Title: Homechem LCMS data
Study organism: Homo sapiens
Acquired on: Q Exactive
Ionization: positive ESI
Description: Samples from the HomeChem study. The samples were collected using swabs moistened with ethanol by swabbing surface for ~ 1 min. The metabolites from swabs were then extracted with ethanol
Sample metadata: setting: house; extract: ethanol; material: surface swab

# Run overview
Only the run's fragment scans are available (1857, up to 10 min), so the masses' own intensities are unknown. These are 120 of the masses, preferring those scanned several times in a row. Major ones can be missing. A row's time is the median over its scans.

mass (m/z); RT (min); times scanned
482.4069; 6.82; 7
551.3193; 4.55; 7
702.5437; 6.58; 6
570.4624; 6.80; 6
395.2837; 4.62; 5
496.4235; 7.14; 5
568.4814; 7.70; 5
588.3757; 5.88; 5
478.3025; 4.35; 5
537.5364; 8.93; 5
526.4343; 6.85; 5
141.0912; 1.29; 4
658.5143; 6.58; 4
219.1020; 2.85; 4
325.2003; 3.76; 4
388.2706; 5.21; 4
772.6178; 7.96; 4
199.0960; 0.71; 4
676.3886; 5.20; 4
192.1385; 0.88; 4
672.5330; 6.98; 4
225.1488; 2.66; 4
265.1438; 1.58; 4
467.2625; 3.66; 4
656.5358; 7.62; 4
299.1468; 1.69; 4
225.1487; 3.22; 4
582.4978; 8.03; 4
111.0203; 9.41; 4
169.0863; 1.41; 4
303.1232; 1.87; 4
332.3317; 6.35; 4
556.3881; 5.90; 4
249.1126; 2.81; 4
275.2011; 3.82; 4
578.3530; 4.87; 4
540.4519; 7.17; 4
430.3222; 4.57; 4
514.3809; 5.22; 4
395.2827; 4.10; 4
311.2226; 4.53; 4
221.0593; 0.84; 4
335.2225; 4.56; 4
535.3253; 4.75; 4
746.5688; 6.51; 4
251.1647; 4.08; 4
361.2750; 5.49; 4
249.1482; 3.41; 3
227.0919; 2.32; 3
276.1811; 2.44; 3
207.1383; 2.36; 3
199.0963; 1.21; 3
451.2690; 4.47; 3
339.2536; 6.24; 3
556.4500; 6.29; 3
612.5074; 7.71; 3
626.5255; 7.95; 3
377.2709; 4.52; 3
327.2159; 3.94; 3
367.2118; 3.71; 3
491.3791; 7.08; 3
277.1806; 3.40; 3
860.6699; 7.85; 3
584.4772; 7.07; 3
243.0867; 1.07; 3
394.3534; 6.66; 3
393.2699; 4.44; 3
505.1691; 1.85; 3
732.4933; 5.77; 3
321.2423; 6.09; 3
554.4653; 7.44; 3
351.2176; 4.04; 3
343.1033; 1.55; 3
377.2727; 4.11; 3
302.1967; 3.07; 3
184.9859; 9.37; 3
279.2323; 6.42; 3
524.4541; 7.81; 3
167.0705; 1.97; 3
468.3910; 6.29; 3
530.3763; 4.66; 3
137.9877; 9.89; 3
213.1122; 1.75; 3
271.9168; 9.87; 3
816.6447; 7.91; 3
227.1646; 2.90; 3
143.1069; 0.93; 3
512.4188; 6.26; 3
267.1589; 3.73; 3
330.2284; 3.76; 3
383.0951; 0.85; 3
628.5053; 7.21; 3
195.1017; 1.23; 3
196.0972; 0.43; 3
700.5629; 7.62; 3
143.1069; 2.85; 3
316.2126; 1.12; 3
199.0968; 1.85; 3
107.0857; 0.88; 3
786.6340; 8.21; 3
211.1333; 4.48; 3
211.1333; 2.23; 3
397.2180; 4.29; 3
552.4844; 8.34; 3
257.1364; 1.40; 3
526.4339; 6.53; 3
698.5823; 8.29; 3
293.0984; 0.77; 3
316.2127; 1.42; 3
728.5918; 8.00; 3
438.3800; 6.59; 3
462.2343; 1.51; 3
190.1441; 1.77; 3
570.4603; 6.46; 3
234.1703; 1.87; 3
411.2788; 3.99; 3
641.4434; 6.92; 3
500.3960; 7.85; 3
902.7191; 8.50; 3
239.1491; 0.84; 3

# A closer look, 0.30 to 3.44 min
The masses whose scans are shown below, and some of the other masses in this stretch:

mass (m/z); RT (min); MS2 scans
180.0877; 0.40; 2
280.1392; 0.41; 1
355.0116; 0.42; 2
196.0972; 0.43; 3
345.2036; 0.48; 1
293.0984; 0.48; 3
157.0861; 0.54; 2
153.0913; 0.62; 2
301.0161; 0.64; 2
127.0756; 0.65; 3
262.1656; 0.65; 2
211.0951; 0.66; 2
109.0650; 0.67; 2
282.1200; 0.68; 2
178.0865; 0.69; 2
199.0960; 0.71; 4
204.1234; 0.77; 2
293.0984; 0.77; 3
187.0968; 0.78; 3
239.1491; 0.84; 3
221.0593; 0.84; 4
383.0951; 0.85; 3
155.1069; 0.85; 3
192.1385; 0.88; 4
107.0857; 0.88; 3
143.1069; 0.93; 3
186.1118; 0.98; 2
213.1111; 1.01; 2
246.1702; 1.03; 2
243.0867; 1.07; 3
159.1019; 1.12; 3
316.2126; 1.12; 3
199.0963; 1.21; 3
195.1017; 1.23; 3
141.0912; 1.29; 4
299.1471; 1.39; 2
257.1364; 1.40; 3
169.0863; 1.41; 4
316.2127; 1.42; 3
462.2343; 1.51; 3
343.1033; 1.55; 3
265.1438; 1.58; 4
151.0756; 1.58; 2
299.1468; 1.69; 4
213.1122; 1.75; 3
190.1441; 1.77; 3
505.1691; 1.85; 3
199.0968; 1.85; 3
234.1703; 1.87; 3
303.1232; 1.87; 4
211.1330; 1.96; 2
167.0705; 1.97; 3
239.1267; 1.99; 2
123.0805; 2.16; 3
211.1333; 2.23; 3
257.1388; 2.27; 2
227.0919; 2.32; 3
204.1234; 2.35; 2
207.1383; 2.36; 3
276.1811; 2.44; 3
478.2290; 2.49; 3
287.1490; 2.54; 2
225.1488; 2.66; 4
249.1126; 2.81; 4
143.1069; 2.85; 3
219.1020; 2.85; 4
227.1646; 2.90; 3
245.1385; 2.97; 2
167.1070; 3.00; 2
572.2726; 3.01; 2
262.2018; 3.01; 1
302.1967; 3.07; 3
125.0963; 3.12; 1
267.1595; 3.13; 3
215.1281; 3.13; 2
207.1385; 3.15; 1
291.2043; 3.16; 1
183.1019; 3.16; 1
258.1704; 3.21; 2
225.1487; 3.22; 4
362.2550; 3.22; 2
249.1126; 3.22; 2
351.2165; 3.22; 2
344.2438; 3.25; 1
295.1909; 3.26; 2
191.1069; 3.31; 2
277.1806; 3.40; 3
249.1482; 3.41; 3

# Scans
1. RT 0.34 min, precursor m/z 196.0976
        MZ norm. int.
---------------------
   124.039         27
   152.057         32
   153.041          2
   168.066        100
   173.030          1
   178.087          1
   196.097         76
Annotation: Likely formula C10H14NO3 ([M]+, ion C10H14NO3+). Estimated probability 0.84.
Annotated peaks:
- 124.039: C6H6NO2+ (C4H8O lost)
- 168.066: C8H10NO3+ (C2H4 lost)
- 196.097: C10H14NO3+ precursor
Ranked candidates for C10H14NO3 [M]+:
- CCOC(=O)c1ccc[n+](CCO)c1 (in silico) 17%
- CCOC(=O)c1cc[n+](CCO)cc1 (in silico) 4%
- none of these 79%

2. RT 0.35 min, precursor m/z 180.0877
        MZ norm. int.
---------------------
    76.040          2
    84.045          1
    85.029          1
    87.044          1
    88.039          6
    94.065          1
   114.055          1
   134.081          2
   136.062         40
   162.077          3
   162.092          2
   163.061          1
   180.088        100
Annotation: Ion formula probably C7H10N5O+. Estimated probability 0.61.
Annotated peaks:
- 136.062: C5H6N5+ (C2H4O lost)
- 162.077: C7H8N5+ (H2O lost)
- 180.088: C7H10N5O+ precursor
Ranked candidates for C7H9N5O [M+H]+:
- 2-(6-aminopurin-9-yl)ethanol, Nc1ncnc2c1ncn2CCO 29%
- 2-(6-imino-7H-purin-1-yl)ethanol, N=c1c2[nH]cnc2ncn1CCO 11%
- none of these 60%

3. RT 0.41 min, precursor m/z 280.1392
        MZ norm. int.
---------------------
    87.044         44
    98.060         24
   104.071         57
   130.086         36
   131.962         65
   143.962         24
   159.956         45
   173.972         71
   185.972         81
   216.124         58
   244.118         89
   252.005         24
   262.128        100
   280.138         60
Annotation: Losses from the precursor: H2O to 262.128, 2 H2O to 244.118, CH2O2 + H2O to 216.124. By mass alone: 130.086 C6H12NO2+, 104.071 C4H10NO2+, 98.060 C5H8NO+, 87.044 C4H7O2+.

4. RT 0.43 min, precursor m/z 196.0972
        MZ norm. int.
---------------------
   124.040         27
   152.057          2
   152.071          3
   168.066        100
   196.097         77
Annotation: Likely formula C10H14NO3 ([M]+, ion C10H14NO3+). Estimated probability 0.84.
Annotated peaks:
- 124.040: C6H6NO2+ (C4H8O lost)
- 168.066: C8H10NO3+ (C2H4 lost)
- 196.097: C10H14NO3+ precursor
Ranked candidates for C10H14NO3 [M]+:
- CCOC(=O)c1ccc[n+](CCO)c1 (in silico) 17%
- CCOC(=O)c1cc[n+](CCO)cc1 (in silico) 4%
- none of these 79%

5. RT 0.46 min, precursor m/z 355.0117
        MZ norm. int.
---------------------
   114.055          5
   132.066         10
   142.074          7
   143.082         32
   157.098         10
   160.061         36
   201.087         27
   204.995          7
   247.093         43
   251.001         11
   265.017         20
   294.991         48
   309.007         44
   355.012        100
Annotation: Losses from the precursor: CH2O2 to 309.007, C2H4O2 to 294.991. By mass alone: 143.082 C6H11N2O2+, 132.066 C5H10NO3+, 114.055 C5H8NO2+.

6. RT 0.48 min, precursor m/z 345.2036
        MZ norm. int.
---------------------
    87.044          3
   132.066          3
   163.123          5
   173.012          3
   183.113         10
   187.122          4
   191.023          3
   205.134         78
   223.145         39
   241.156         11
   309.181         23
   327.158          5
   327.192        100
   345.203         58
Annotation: Losses from the precursor: H2O to 327.192, 2 H2O to 309.181. By mass alone: 163.123 C10H15N2+. Tentative formulas, best first: C16H29N2O6+, score 0.25; C17H25N6O2+, score 0.20.

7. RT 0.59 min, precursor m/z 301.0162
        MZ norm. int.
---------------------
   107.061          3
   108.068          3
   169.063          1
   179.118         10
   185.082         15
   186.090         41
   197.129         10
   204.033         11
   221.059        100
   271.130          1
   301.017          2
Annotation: Losses from the precursor: SO3 to 221.059. Tentative formulas, best first: C10H10ClN4O3S+, score 0.39.

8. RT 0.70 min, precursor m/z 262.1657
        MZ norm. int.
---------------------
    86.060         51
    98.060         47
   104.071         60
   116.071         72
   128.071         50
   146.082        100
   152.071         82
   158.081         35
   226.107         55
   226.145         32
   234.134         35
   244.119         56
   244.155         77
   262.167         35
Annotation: Ion formula probably C12H24NO5+. This scan alone may not settle the call. Estimated probability 0.76.
Annotated peaks:
- 86.060: C4H8NO+
- 98.060: C5H8NO+
- 104.071: C4H10NO2+
- 116.071: C5H10NO2+
- 128.071: C6H10NO2+
- 146.082: C6H12NO3+
- 158.081: C7H12NO3+
- 226.145: C12H20NO3+ (2 H2O lost)
- 234.134: C10H20NO5+ (C2H4 lost)
- 244.155: C12H22NO4+ (H2O lost)
- 262.167: C12H24NO5+ precursor

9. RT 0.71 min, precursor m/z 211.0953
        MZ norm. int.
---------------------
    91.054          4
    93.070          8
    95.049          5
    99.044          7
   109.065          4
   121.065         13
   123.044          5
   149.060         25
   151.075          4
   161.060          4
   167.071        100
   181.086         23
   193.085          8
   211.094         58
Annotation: Ion formula probably C9H16NaO4+. The call may need more than this one scan.

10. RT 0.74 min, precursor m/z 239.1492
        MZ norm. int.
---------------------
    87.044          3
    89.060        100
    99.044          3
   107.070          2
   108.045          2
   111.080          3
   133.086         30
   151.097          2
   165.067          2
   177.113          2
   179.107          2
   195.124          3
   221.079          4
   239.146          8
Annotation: [M+H]+ of C10H22O6, probably pentaethylene glycol, OCCOCCOCCOCCOCCO. Estimated probability 0.87. Likely class: Organooxygen compounds.
Annotated peaks:
- 89.060: C4H9O2+
- 133.086: C6H13O3+
Ranked candidates for C10H22O6 [M+H]+:
- pentaethylene glycol, OCCOCCOCCOCCOCCO 87%
- none of these 13%

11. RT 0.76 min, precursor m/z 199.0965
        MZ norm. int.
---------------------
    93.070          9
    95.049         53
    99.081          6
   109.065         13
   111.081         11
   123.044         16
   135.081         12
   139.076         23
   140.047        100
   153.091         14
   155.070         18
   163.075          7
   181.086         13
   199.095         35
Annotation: Likely formula C10H14O4 ([M+H]+, ion C10H15O4+). This scan alone may not settle the call. Estimated probability 0.78.
Annotated peaks:
- 93.070: C7H9+
- 95.049: C6H7O+
- 99.081: C6H11O+
- 109.065: C7H9O+ (C3H6O3 lost)
- 111.081: C7H11O+ (C3H4O3 lost)
- 123.044: C7H7O2+ (C3H8O2 lost)
- 139.076: C8H11O2+ (C2H4O2 lost)
- 140.047: C7H8O3+•
- 153.091: C9H13O2+ (CH2O2 lost)
- 155.070: C8H11O3+ (C2H4O lost)
- 163.075: C10H11O2+ (2 H2O lost)
- 181.086: C10H13O3+ (H2O lost)
- 199.095: C10H15O4+ precursor

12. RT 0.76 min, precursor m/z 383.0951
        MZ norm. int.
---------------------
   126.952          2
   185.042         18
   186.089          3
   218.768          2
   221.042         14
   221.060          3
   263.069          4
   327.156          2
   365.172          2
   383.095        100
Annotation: Likely formula C15H20O10 ([M+Na]+, ion C15H20NaO10+). Estimated probability 0.96.
Annotated peaks:
- 185.042: C6H10NaO5+
- 221.042: C9H10NaO5+
- 383.095: C15H20NaO10+ precursor
Ranked candidates for C15H20O10 [M+Na]+:
- Glucosyringic acid, COc1cc(C(=O)O)cc(OC)c1OC1OC(CO)C(O)C(O)C1O 14%
- Benzoic acid + 1O, 2MeO, O-Hex, COc1cc(C(=O)OC2OC(CO)C(O)C(O)C2O)cc(OC)c1O 11%
- COc1cc(C(=O)OC2OC(CO)C(O)C(O)C2O)cc(O)c1OC 6%
- none of these 69%

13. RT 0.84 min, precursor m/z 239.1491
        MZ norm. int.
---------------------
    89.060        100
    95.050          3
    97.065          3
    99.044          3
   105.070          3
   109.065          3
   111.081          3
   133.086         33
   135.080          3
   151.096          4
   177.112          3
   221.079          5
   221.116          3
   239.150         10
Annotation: [M+H]+ of C10H22O6, probably pentaethylene glycol, OCCOCCOCCOCCOCCO. Estimated probability 0.86. Likely class: Organooxygen compounds.
Annotated peaks:
- 89.060: C4H9O2+
- 133.086: C6H13O3+
- 239.150: C10H23O6+ precursor
Ranked candidates for C10H22O6 [M+H]+:
- pentaethylene glycol, OCCOCCOCCOCCOCCO 86%
- none of these 14%

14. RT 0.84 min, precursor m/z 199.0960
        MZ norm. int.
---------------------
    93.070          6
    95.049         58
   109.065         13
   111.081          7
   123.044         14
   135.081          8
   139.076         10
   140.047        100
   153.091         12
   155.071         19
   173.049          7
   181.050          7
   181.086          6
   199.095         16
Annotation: Likely formula C10H14O4 ([M+H]+, ion C10H15O4+). This scan alone may not settle the call. Estimated probability 0.70.
Annotated peaks:
- 93.070: C7H9+
- 95.049: C6H7O+
- 109.065: C7H9O+ (C3H6O3 lost)
- 111.081: C7H11O+ (C3H4O3 lost)
- 123.044: C7H7O2+ (C3H8O2 lost)
- 139.076: C8H11O2+ (C2H4O2 lost)
- 140.047: C7H8O3+•
- 153.091: C9H13O2+ (CH2O2 lost)
- 155.071: C8H11O3+ (C2H4O lost)
- 181.086: C10H13O3+ (H2O lost)
- 199.095: C10H15O4+ precursor

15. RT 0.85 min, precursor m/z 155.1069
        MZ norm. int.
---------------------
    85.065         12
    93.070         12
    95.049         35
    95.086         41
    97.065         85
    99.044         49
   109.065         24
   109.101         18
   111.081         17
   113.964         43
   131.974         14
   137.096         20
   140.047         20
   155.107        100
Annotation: Likely formula C9H14O2 ([M+H]+, ion C9H15O2+). Estimated probability 0.85.
Annotated peaks:
- 85.065: C5H9O+ (C4H6O lost)
- 93.070: C7H9+ (C2H6O2 lost)
- 95.049: C6H7O+ (C3H8O lost)
- 95.086: C7H11+ (C2H4O2 lost)
- 97.065: C6H9O+ (C3H6O lost)
- 99.044: C5H7O2+ (C4H8 lost)
- 109.065: C7H9O+ (C2H6O lost)
- 109.101: C8H13+ (CH2O2 lost)
- 111.081: C7H11O+ (C2H4O lost)
- 137.096: C9H13O+ (H2O lost)
- 155.107: C9H15O2+ precursor

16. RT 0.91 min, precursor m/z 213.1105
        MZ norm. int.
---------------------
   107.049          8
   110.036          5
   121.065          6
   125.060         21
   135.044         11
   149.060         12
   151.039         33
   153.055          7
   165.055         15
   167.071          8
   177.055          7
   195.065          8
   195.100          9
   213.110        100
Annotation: Ion formula probably C9H18NaO4+. This scan alone may not settle the call.

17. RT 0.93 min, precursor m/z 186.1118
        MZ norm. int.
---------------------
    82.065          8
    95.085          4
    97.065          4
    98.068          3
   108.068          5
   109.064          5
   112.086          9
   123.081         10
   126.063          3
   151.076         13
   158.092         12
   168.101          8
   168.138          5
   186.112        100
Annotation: Ion formula probably C9H16NO3+. Estimated probability 0.83.
Annotated peaks:
- 82.065: C5H8N+
- 95.085: C7H11+ (C2H5NO3 lost)
- 97.065: C6H9O+ (C3H7NO2 lost)
- 109.064: C7H9O+ (C2H7NO2 lost)
- 151.076: C9H11O2+ (H2O + NH3 lost)
- 168.101: C9H14NO2+ (H2O lost)
- 186.112: C9H16NO3+ precursor

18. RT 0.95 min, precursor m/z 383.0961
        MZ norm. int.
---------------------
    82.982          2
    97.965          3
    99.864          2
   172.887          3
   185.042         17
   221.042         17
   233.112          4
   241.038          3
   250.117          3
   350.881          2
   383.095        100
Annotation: Likely formula C15H20O10 ([M+Na]+, ion C15H20NaO10+). This scan alone may not settle the call. Estimated probability 0.92.
Annotated peaks:
- 185.042: C6H10NaO5+
- 221.042: C9H10NaO5+
- 383.095: C15H20NaO10+ precursor
Ranked candidates for C15H20O10 [M+Na]+:
- Benzoic acid + 1O, 2MeO, O-Hex, COc1cc(C(=O)OC2OC(CO)C(O)C(O)C2O)cc(OC)c1O 7%
- Glucosyringic acid, COc1cc(C(=O)O)cc(OC)c1OC1OC(CO)C(O)C(O)C1O 6%
- COc1cc(C(=O)OC2OC(CO)C(O)C(O)C2O)cc(O)c1OC 5%
- none of these 82%

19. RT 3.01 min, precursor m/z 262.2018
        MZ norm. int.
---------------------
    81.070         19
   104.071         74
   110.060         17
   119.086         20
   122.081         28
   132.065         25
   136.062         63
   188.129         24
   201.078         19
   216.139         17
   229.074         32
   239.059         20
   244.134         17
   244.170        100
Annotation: The ion is C13H28NO4+. This scan alone may not settle the call.

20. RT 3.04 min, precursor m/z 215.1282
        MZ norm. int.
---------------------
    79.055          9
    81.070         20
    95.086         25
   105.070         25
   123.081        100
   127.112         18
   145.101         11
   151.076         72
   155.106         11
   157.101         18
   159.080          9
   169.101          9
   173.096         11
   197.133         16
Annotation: Likely formula C11H18O4 ([M+H]+, ion C11H19O4+). Estimated probability 0.93.
Annotated peaks:
- 79.055: C6H7+
- 81.070: C6H9+
- 95.086: C7H11+
- 105.070: C8H9+
- 127.112: C8H15O+ (C3H4O3 lost)
- 151.076: C9H11O2+
- 155.106: C9H15O2+ (C2H4O2 lost)

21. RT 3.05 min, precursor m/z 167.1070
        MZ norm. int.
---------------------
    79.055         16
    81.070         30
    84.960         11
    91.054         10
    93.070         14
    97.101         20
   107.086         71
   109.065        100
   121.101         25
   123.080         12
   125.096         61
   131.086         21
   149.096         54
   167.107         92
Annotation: The ion is C10H15O2+. Estimated probability 1.00.
Annotated peaks:
- 79.055: C6H7+ (C4H8O2 lost)
- 81.070: C6H9+ (C4H6O2 lost)
- 91.054: C7H7+ (C3H8O2 lost)
- 93.070: C7H9+ (C3H6O2 lost)
- 97.101: C7H13+ (C3H2O2 lost)
- 107.086: C8H11+ (C2H4O2 lost)
- 109.065: C7H9O+ (C3H6O lost)
- 131.086: C10H11+ (2 H2O lost)
- 149.096: C10H13O+ (H2O lost)
- 167.107: C10H15O2+ precursor

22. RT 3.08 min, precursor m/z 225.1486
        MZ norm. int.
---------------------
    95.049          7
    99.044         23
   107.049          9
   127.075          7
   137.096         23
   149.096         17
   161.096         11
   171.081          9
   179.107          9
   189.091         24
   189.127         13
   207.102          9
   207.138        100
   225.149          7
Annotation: The ion is C13H21O3+. Estimated probability 1.00.
Annotated peaks:
- 95.049: C6H7O+
- 99.044: C5H7O2+
- 107.049: C7H7O+
- 127.075: C7H11O2+ (C6H10O lost)
- 137.096: C9H13O+ (C4H8O2 lost)
- 149.096: C10H13O+ (C3H8O2 lost)
- 161.096: C11H13O+
- 179.107: C11H15O2+ (C2H6O lost)
- 189.127: C13H17O+ (2 H2O lost)
- 207.138: C13H19O2+ (H2O lost)
- 225.149: C13H21O3+ precursor

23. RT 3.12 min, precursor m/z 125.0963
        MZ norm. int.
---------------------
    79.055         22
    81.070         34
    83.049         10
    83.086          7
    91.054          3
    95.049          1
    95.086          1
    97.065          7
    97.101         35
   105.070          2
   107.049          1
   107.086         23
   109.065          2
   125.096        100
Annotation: The ion is C8H13O+. Estimated probability 1.00.
Annotated peaks:
- 79.055: C6H7+ (C2H6O lost)
- 81.070: C6H9+ (C2H4O lost)
- 83.049: C5H7O+ (C3H6 lost)
- 83.086: C6H11+ (C2H2O lost)
- 91.054: C7H7+
- 97.065: C6H9O+ (C2H4 lost)
- 97.101: C7H13+ (CO lost)
- 107.086: C8H11+ (H2O lost)
- 109.065: C7H9O+ (CH4 lost)

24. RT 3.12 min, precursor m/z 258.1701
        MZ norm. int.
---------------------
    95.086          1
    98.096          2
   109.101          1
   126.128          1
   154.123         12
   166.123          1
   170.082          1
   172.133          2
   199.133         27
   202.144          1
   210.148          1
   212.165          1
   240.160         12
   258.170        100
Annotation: The ion is C13H24NO4+. Estimated probability 0.99.
Annotated peaks:
- 98.096: C6H12N+
- 154.123: C9H16NO+
- 170.082: C8H12NO3+ (C5H12O lost)
- 172.133: C9H18NO2+ (C4H6O2 lost)
- 199.133: C11H19O3+ (C2H5NO lost)
- 202.144: C10H20NO3+ (C3H4O lost)
- 212.165: C12H22NO2+ (CH2O2 lost)
- 240.160: C13H22NO3+ (H2O lost)
- 258.170: C13H24NO4+ precursor

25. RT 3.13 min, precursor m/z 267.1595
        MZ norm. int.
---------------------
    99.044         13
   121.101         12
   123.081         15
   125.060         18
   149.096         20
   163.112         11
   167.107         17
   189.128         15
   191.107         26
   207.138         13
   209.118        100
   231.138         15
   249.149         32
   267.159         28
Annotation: The ion is C15H23O4+. Estimated probability 1.00.
Annotated peaks:
- 99.044: C5H7O2+
- 125.060: C7H9O2+
- 149.096: C10H13O+
- 163.112: C11H15O+
- 167.107: C10H15O2+
- 189.128: C13H17O+ (C2H6O3 lost)
- 191.107: C12H15O2+ (C3H8O2 lost)
- 207.138: C13H19O2+ (C2H4O2 lost)
- 209.118: C12H17O3+ (C3H6O lost)
- 231.138: C15H19O2+ (2 H2O lost)
- 249.149: C15H21O3+ (H2O lost)
- 267.159: C15H23O4+ precursor

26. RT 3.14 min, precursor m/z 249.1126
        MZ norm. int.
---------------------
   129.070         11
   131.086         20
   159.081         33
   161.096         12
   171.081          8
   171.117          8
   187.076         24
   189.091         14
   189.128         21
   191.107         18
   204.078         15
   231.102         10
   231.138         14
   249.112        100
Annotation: The ion is C14H17O4+. Estimated probability 1.00.
Annotated peaks:
- 129.070: C10H9+
- 131.086: C10H11+
- 159.081: C11H11O+ (C3H6O3 lost)
- 161.096: C11H13O+ (C3H4O3 lost)
- 171.081: C12H11O+ (C2H6O3 lost)
- 171.117: C13H15+ (CH2O4 lost)
- 187.076: C12H11O2+ (C2H6O2 lost)
- 189.091: C12H13O2+ (C2H4O2 lost)
- 191.107: C12H15O2+ (C2H2O2 lost)
- 204.078: C12H12O3+•
- 231.102: C14H15O3+ (H2O lost)
- 249.112: C14H17O4+ precursor

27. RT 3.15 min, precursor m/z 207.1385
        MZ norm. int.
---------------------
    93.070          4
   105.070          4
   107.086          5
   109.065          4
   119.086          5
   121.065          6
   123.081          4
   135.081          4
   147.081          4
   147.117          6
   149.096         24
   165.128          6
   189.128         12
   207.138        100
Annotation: The ion is C13H19O2+. Estimated probability 1.00.
Annotated peaks:
- 93.070: C7H9+
- 105.070: C8H9+
- 107.086: C8H11+
- 109.065: C7H9O+ (C6H10O lost)
- 119.086: C9H11+ (C4H8O2 lost)
- 121.065: C8H9O+ (C5H10O lost)
- 147.081: C10H11O+ (C3H8O lost)
- 147.117: C11H15+ (C2H4O2 lost)
- 149.096: C10H13O+ (C3H6O lost)
- 165.128: C11H17O+ (C2H2O lost)
- 189.128: C13H17O+ (H2O lost)
- 207.138: C13H19O2+ precursor

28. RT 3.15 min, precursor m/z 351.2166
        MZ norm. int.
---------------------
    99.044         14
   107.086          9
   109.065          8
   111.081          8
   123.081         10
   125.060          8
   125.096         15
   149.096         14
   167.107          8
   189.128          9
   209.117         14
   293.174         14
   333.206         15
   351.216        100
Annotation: The ion is C20H31O5+. Estimated probability 1.00.
Annotated peaks:
- 99.044: C5H7O2+
- 107.086: C8H11+
- 109.065: C7H9O+
- 111.081: C7H11O+
- 125.060: C7H9O2+
- 149.096: C10H13O+
- 167.107: C10H15O2+
- 189.128: C13H17O+
- 209.117: C12H17O3+
- 293.174: C17H25O4+ (C3H6O lost)
- 333.206: C20H29O4+ (H2O lost)
- 351.216: C20H31O5+ precursor

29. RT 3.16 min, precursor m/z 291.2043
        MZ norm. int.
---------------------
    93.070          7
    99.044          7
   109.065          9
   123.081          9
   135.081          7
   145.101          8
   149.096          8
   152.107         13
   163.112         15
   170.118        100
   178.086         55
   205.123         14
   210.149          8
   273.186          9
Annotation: By mass alone: 170.118 C9H16NO2+, 152.107 C9H14NO+, 109.065 C7H9O+, 99.044 C5H7O2+, 93.070 C7H9+.

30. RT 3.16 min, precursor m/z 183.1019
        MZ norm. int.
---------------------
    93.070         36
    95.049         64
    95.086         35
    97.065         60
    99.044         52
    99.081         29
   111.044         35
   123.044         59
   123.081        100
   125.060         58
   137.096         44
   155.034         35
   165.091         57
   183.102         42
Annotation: The ion is C10H15O3+. Estimated probability 1.00.
Annotated peaks:
- 93.070: C7H9+ (C3H6O3 lost)
- 95.049: C6H7O+ (C4H8O2 lost)
- 95.086: C7H11+ (C3H4O3 lost)
- 97.065: C6H9O+ (C4H6O2 lost)
- 99.044: C5H7O2+ (C5H8O lost)
- 99.081: C6H11O+ (C4H4O2 lost)
- 111.044: C6H7O2+ (C4H8O lost)
- 123.044: C7H7O2+ (C3H8O lost)
- 125.060: C7H9O2+ (C3H6O lost)
- 137.096: C9H13O+ (CH2O2 lost)
- 165.091: C10H13O2+ (H2O lost)
- 183.102: C10H15O3+ precursor

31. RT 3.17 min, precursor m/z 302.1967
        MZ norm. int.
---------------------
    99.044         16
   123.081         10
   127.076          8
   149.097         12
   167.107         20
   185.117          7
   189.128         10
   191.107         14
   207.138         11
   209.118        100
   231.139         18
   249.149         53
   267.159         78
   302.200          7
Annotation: The ion is C15H28NO5+. Estimated probability 1.00.
Annotated peaks:
- 99.044: C5H7O2+
- 127.076: C7H11O2+
- 149.097: C10H13O+
- 167.107: C10H15O2+
- 185.117: C10H17O3+
- 189.128: C13H17O+
- 191.107: C12H15O2+
- 207.138: C13H19O2+
- 209.118: C12H17O3+
- 231.139: C15H19O2+
- 249.149: C15H21O3+ (2 H2O + NH3 lost)
- 267.159: C15H23O4+ (H2O + NH3 lost)
- 302.200: C15H28NO5+ precursor

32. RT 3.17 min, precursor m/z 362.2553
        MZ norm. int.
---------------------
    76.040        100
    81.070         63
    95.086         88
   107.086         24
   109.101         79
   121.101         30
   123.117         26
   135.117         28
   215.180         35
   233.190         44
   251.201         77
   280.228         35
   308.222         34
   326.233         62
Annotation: Likely formula C18H35NO6 ([M+H]+, ion C18H36NO6+). Estimated probability 0.99.
Annotated peaks:
- 76.040: C2H6NO2+
- 81.070: C6H9+
- 95.086: C7H11+
- 107.086: C8H11+
- 109.101: C8H13+
- 123.117: C9H15+
- 135.117: C10H15+
- 215.180: C16H23+
- 233.190: C16H25O+
- 251.201: C16H27O2+
- 280.228: C17H30NO2+
- 308.222: C18H30NO3+ (3 H2O lost)
- 326.233: C18H32NO4+ (2 H2O lost)
Ranked candidates for C18H35NO6 [M+H]+:
- O=C(O)CNC(=O)CCCCCCCC(O)C(O)CCCCCCO (in silico) 16%
- none of these 84%

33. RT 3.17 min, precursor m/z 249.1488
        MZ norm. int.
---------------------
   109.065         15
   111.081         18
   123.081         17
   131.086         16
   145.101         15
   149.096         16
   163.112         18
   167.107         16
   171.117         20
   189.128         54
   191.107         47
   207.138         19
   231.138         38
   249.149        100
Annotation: The ion is C15H21O3+. Estimated probability 1.00.
Annotated peaks:
- 109.065: C7H9O+
- 111.081: C7H11O+
- 131.086: C10H11+
- 145.101: C11H13+
- 149.096: C10H13O+
- 163.112: C11H15O+ (C4H6O2 lost)
- 167.107: C10H15O2+ (C5H6O lost)
- 171.117: C13H15+ (C2H6O3 lost)
- 189.128: C13H17O+ (C2H4O2 lost)
- 191.107: C12H15O2+ (C3H6O lost)
- 207.138: C13H19O2+ (C2H2O lost)
- 231.138: C15H19O2+ (H2O lost)
- 249.149: C15H21O3+ precursor

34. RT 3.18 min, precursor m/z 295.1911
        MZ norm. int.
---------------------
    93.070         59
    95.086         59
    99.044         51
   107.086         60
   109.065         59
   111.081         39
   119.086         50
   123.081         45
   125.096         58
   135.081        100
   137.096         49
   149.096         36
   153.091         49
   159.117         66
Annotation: Likely formula C17H26O4 ([M+H]+, ion C17H27O4+). Estimated probability 0.80.
Annotated peaks:
- 93.070: C7H9+
- 95.086: C7H11+
- 99.044: C5H7O2+
- 107.086: C8H11+
- 109.065: C7H9O+
- 111.081: C7H11O+
- 119.086: C9H11+
- 137.096: C9H13O+
- 149.096: C10H13O+
- 153.091: C9H13O2+
- 159.117: C12H15+

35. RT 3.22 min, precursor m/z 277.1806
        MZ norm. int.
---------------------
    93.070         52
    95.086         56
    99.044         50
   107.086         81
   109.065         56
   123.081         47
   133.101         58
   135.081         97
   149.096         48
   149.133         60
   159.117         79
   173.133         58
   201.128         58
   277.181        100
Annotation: The ion is C17H25O3+. Estimated probability 1.00.
Annotated peaks:
- 93.070: C7H9+
- 95.086: C7H11+
- 99.044: C5H7O2+
- 107.086: C8H11+
- 109.065: C7H9O+
- 133.101: C10H13+
- 149.096: C10H13O+
- 149.133: C11H17+
- 159.117: C12H15+
- 173.133: C13H17+
- 201.128: C14H17O+ (C3H8O2 lost)
- 277.181: C17H25O3+ precursor

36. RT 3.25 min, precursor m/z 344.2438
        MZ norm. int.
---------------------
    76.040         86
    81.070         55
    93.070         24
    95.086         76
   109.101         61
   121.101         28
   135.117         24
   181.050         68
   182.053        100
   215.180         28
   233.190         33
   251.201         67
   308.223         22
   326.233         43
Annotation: Appears at about the same time as scan 32, and the two masses fit one molecule, C18H35NO6, as [M+H]+ there and [M+H-H2O]+ here. The ion is then C18H34NO5+.
Annotated peaks:
- 76.040: C2H6NO2+
- 81.070: C6H9+
- 93.070: C7H9+
- 95.086: C7H11+
- 109.101: C8H13+
- 135.117: C10H15+
- 181.050: C9H9O4+
- 215.180: C16H23+
- 233.190: C16H25O+
- 251.201: C16H27O2+ (C2H7NO3 lost)
- 308.223: C18H30NO3+ (2 H2O lost)
- 326.233: C18H32NO4+ (H2O lost)
Ranked candidates for C18H33NO5 [M+H]+:
- O=C(O)CNC(=O)CCCCCCCCC(=O)CCCCCCO (in silico) 9%
- 16-(carboxymethylamino)-16-oxohexadecanoic acid, O=C(O)CCCCCCCCCCCCCCC(=O)NCC(=O)O (in silico) 3%
- none of these 88%

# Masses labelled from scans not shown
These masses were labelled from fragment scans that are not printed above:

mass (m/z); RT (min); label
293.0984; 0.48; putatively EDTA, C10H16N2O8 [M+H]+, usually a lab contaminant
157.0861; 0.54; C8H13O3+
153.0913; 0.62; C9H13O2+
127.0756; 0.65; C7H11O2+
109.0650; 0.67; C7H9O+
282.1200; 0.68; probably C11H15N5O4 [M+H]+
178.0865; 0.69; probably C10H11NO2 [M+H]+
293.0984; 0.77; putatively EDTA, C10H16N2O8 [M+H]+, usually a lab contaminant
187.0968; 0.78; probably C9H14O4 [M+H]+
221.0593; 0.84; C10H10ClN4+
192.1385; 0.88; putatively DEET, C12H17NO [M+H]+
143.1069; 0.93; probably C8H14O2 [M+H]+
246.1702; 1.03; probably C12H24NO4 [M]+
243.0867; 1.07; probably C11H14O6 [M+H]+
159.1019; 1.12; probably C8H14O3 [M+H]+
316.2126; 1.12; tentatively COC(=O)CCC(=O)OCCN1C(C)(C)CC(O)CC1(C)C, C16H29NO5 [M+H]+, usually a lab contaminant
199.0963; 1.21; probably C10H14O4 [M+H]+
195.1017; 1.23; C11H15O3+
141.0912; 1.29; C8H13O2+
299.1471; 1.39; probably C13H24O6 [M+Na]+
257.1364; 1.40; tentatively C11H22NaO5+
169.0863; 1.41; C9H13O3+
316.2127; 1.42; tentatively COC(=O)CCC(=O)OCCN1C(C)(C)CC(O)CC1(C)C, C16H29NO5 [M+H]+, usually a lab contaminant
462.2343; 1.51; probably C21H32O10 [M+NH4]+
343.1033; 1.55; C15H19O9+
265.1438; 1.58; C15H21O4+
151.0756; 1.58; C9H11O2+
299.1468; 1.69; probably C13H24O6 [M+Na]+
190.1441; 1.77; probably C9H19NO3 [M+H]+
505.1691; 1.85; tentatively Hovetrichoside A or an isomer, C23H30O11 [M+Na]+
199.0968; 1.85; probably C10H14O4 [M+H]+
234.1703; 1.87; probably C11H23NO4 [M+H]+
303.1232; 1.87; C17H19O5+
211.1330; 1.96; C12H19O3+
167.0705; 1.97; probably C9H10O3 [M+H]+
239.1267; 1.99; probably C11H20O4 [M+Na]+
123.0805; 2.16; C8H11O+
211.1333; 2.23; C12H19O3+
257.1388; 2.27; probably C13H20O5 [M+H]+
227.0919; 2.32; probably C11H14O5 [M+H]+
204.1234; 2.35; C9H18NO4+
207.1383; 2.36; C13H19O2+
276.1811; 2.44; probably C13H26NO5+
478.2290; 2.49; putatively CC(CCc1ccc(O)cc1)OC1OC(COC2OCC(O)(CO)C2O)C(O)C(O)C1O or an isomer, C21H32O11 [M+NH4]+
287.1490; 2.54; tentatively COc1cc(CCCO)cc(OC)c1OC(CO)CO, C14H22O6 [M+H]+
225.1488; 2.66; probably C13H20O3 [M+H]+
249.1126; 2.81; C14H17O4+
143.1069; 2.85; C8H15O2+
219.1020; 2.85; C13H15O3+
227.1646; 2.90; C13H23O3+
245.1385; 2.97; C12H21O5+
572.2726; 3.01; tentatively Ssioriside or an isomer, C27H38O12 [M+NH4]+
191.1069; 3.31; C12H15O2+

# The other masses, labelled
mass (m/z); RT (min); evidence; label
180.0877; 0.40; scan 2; tentatively C7H10N5O+
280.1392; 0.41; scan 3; unknown
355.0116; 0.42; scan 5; unknown
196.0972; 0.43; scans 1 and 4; probably C10H14NO3 [M]+
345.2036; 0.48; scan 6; unknown
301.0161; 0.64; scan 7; unknown
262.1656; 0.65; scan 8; tentatively C12H24NO5+
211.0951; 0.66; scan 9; tentatively C9H16NaO4+
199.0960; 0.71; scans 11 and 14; probably C10H14O4 [M+H]+
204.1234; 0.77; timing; probably [M+NH4]+ of the molecule that gives 187.0968 (C9H14O4)
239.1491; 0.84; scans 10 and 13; likely pentaethylene glycol, C10H22O6 [M+H]+, usually a lab contaminant
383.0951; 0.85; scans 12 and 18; probably C15H20O10 [M+Na]+
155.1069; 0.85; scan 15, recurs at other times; probably C9H14O2 [M+H]+ (perhaps background, or a peak's tail)
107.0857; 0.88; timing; probably [M+H-2H2O]+ of the molecule that gives 143.1069 (C8H14O2)
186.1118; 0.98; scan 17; tentatively C9H16NO3+
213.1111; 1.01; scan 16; tentatively C9H18NaO4+
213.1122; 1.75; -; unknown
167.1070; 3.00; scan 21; C10H15O2+
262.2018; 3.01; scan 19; probably C13H28NO4+
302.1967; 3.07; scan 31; C15H28NO5+
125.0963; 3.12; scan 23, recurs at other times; C8H13O+ (perhaps background, or a peak's tail)
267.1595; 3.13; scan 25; C15H23O4+
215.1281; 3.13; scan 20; probably C11H18O4 [M+H]+
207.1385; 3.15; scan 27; C13H19O2+
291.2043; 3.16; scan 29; unknown
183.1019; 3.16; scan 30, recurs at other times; C10H15O3+ (perhaps background, or a peak's tail)
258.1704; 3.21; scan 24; C13H24NO4+
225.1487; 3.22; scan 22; C13H21O3+
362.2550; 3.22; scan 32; probably C18H35NO6 [M+H]+
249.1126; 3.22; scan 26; C14H17O4+
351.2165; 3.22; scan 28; C20H31O5+
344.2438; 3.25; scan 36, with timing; probably [M+H-H2O]+ of the molecule that gives 362.2550 (C18H35NO6)
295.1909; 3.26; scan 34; probably C17H26O4 [M+H]+
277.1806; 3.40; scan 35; C17H25O3+
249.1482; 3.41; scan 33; C15H21O3+

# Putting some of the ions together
- At 0.78 min, 2 masses probably come from one molecule, C9H14O4: 187.0968 [M+H]+ and 204.1234 [M+NH4]+.
- At 0.93 min, 2 masses probably come from one molecule, C8H14O2: 143.1069 [M+H]+ and 107.0857 [M+H-2H2O]+.
- At 3.22 min, 2 masses probably come from one molecule, C18H35NO6: 362.2550 [M+H]+ and 344.2438 [M+H-H2O]+.